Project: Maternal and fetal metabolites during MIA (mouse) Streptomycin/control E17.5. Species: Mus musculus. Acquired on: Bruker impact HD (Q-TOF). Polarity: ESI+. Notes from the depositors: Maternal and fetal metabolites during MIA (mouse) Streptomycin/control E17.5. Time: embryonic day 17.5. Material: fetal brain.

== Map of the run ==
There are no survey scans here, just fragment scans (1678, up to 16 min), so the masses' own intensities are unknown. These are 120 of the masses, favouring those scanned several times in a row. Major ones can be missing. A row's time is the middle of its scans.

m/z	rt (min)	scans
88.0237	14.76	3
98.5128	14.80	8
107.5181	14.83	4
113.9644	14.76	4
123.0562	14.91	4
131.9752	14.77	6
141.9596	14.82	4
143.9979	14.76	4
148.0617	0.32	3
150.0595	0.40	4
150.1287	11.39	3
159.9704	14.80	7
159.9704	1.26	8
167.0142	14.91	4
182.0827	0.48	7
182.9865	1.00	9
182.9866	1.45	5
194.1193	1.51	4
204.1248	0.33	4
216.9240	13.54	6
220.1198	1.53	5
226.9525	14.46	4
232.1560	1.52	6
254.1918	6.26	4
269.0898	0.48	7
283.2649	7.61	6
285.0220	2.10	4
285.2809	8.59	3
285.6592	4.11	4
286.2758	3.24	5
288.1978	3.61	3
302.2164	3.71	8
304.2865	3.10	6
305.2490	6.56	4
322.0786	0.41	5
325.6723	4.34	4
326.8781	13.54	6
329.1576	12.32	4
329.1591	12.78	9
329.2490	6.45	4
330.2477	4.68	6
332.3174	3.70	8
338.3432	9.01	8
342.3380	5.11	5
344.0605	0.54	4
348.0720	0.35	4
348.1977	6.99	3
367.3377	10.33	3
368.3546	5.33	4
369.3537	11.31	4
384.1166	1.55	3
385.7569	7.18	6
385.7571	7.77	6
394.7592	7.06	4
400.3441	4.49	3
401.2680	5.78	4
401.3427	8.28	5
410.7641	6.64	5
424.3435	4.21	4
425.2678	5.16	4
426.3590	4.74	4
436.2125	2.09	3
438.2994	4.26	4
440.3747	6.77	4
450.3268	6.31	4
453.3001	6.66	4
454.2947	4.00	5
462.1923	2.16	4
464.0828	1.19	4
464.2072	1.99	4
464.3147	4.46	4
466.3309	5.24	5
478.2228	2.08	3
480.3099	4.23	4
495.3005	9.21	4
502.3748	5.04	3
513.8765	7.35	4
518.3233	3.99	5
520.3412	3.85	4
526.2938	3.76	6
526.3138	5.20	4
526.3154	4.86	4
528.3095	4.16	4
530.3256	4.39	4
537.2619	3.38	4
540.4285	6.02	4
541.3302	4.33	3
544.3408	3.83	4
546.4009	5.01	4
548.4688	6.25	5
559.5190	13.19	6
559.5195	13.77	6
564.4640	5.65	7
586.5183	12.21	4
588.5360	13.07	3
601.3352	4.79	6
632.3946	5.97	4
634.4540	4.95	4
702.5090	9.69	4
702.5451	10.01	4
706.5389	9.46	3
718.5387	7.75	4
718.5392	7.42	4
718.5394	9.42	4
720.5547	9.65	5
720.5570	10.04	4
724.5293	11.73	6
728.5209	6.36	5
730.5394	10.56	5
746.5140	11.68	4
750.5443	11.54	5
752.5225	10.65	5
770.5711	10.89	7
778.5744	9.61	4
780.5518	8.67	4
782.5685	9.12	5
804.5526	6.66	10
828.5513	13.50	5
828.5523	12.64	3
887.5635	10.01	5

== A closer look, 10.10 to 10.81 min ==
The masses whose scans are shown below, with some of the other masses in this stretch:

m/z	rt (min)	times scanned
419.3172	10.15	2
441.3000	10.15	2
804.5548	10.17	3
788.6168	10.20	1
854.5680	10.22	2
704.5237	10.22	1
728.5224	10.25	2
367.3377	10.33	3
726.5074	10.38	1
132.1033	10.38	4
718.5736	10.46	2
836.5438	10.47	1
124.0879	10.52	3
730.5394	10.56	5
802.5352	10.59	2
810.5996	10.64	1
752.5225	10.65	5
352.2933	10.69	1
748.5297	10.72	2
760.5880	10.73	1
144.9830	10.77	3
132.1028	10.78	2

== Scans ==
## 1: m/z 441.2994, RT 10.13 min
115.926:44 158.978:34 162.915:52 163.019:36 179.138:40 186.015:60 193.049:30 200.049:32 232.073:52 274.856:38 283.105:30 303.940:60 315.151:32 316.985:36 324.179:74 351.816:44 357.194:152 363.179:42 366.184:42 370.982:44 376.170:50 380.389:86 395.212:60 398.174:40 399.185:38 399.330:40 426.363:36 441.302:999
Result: The ion is C26H42NaO4+. This ion alone may not settle the call.

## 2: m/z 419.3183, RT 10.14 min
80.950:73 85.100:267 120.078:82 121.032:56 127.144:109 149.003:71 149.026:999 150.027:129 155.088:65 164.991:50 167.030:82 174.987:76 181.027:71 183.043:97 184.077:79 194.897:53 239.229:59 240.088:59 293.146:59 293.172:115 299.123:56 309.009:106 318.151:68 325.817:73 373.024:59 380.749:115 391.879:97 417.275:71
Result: Ion C26H43O4+, likely [M+H]+ of C26H42O4; structure open. Estimated probability 0.82. Likely class: Benzene and substituted derivatives.
Peaks: m/z 155.088 C12H11+; m/z 149.026 C8H5O3+; m/z 85.100 C6H13+

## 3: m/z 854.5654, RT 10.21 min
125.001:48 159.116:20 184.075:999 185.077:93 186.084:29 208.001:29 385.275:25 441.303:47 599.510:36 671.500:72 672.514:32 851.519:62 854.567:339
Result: Probably PC 42:10, C50H80NO8P, as [M+H]+. This scan alone may not settle the call. Estimated probability 0.85.
Peaks: m/z 854.567 C50H81NO8P+ precursor; m/z 125.001 C2H6O4P+

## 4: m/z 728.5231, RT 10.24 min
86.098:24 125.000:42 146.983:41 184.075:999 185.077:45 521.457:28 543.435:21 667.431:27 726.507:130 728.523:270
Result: Ion C40H75NO8P+, likely [M+H]+ of C40H74NO8P; structure open. Estimated probability 0.90.
Peaks: m/z 728.523 C40H75NO8P+ precursor; m/z 125.000 C2H6O4P+

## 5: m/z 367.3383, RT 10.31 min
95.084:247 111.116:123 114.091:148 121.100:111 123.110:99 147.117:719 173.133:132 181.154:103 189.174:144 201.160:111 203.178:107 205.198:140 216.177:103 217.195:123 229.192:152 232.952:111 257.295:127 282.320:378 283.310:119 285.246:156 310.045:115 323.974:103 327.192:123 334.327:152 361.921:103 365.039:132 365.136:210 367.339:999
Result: Tentative composition C27H43+. This scan alone may not settle the call. Some main peaks are unassigned, so the spectrum may be mixed.

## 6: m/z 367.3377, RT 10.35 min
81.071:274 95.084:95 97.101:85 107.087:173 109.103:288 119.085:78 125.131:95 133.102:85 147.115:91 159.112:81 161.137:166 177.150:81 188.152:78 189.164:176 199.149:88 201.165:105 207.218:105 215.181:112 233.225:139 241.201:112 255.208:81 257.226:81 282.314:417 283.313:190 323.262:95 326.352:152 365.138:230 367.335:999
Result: Tentative composition C27H43+. This scan alone may not settle the call.

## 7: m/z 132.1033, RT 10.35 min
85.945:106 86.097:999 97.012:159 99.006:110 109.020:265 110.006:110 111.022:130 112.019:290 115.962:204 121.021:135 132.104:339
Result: Ion C6H14NO2+, likely [M+H]+ of C6H13NO2; structure open.

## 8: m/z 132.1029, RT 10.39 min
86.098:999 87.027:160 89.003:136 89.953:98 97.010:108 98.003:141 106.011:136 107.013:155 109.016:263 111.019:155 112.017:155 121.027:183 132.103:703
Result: Ion C6H14NO2+, likely [M+H]+ of C6H13NO2; structure open.

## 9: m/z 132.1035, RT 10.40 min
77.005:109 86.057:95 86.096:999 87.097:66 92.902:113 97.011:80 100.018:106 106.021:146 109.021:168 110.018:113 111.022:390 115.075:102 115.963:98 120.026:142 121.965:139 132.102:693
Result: Ion C6H14NO2+, likely [M+H]+ of C6H13NO2; structure open.

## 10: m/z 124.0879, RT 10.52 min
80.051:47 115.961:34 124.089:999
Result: Ion C6H10N3+, likely [M+H]+ of C6H9N3; structure open. Estimated probability 0.87.
Ranked candidates for C6H9N3 [M+H]+: benzene-1,3,5-triamine, Nc1cc(N)cc(N)c1: 17%; benzene-1,2,4-triamine, Nc1ccc(N)c(N)c1: 6%; benzene-1,2,3-triamine, Nc1cccc(N)c1N: 4%; none of these: 73%
Peaks: m/z 124.089 C6H10N3+ precursor; m/z 80.051 C5H6N+ loss of CH4N2

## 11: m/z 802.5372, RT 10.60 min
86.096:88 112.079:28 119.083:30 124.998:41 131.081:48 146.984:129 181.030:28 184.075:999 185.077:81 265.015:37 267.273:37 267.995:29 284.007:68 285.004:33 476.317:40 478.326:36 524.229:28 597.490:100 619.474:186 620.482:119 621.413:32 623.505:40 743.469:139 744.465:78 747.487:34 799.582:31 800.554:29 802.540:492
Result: Tentative composition C46H77NO8P+. Estimated probability 0.75.
Peaks: m/z 802.540 C46H77NO8P+ precursor; m/z 744.465 C42H67NO8P+ loss of C4H10; m/z 743.469 C43H68O8P+ loss of C3H9N; m/z 146.984 C4H4O4P+; m/z 86.096 C5H12N+

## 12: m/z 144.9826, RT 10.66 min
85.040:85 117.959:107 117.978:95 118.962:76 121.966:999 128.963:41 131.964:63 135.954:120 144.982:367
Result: Likely inorganic or metal-containing ion. Estimated probability 0.80.

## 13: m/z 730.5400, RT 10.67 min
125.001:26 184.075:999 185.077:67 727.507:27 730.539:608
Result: [M+H]+ of PC 32:2, C40H76NO8P (rule-based lipid annotation).

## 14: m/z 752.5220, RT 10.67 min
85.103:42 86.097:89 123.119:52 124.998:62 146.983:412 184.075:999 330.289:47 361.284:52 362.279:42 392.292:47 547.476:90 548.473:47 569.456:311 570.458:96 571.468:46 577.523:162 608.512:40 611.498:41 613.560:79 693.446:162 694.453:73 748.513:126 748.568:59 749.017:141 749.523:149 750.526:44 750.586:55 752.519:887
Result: The ion is C40H76NNaO8P+. Estimated probability 0.98. Likely class: Glycerophospholipids. This ion alone may not settle the call.
Peaks: m/z 752.519 C40H76NNaO8P+ precursor; m/z 694.453 C36H66NNaO8P+ loss of C4H10; m/z 693.446 C37H67NaO8P+ loss of C3H9N; m/z 613.560 C39H74NaO3+; m/z 146.983 C2H5NaO4P+; m/z 123.119 C9H15+; m/z 86.097 C5H12N+; m/z 85.103 C6H13+

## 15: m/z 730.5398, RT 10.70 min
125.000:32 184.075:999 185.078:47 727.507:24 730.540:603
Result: Lipid: PC 32:2 (C40H76NO8P, [M+H]+). Sum composition; the individual chains are not resolved.

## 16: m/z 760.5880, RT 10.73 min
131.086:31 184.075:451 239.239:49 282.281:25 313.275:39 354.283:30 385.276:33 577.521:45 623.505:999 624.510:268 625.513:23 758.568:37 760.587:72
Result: Probably PC 34:1, C42H82NO8P, as [M+H]+. Estimated probability 0.79.
Peaks: m/z 760.587 C42H83NO8P+ precursor; m/z 577.521 C37H69O4+; m/z 239.239 C16H31O+

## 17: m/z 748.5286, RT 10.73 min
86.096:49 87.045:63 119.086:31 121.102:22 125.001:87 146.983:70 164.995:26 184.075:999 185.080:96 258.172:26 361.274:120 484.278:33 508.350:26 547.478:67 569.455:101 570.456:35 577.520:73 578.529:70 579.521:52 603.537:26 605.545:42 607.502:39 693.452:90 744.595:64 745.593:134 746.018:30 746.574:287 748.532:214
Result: Ion C43H75NO7P+, likely [M+H]+ of C43H74NO7P; structure open. Estimated probability 0.72. Likely class: Glycerophospholipids.
Peaks: m/z 748.532 C43H75NO7P+ precursor; m/z 547.478 C35H63O4+; m/z 361.274 C23H37O3+; m/z 146.983 C4H4O4P+; m/z 125.001 C2H6O4P+; m/z 87.045 C4H7O2+; m/z 86.096 C5H12N+

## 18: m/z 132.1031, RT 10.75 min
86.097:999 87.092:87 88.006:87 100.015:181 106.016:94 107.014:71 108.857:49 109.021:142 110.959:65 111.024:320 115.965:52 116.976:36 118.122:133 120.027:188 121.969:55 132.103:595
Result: Ion C6H14NO2+, likely [M+H]+ of C6H13NO2; structure open. Estimated probability 0.95. Likely class: Carboxylic acids and derivatives.
Ranked candidates for C6H13NO2 [M+H]+: Leucine, CC(C)CC(N)C(=O)O: 14%; Isoleucine, CCC(C)C(N)C(=O)O: 4%; none of these: 82%
Peaks: m/z 132.103 C6H14NO2+ precursor; m/z 86.097 C5H12N+ loss of CH2O2

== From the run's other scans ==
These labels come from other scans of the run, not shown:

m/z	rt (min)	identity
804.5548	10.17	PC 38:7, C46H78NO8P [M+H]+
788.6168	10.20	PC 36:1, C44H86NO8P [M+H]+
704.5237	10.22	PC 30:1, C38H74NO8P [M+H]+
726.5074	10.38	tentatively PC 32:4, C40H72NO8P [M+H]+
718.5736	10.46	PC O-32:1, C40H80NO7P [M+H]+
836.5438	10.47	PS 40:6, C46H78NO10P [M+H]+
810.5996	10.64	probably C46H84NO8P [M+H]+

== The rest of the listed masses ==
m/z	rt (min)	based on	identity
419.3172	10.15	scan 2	probably C26H42O4 [M+H]+
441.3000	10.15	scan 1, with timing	probably [M+Na]+ of the molecule that gives 419.3172 (C26H42O4)
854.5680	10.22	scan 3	likely PC 42:10, C50H80NO8P [M+H]+
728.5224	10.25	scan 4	probably C40H74NO8P [M+H]+
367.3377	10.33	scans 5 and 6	tentatively C27H43+ (the spectrum may be mixed)
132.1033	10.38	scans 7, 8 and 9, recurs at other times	probably C6H13NO2 [M+H]+ (perhaps background, or a peak's tail)
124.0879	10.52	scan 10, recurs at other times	probably C6H9N3 [M+H]+ (perhaps background, or a peak's tail)
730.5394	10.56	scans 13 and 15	PC 32:2, C40H76NO8P [M+H]+
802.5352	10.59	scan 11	tentatively C46H77NO8P+
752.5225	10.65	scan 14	probably C40H76NNaO8P+
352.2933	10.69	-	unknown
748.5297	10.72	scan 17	probably C43H74NO7P [M+H]+
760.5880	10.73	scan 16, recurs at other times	likely PC 34:1, C42H82NO8P [M+H]+ (perhaps background, or a peak's tail)
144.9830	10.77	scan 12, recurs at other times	probably an inorganic or metal-containing ion (perhaps background, or a peak's tail)
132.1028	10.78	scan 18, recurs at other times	probably C6H13NO2 [M+H]+ (perhaps background, or a peak's tail)

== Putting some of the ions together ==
- At 10.15 min, 2 masses probably come from one molecule, C26H42O4: 419.3172 [M+H]+ and 441.3000 [M+Na]+.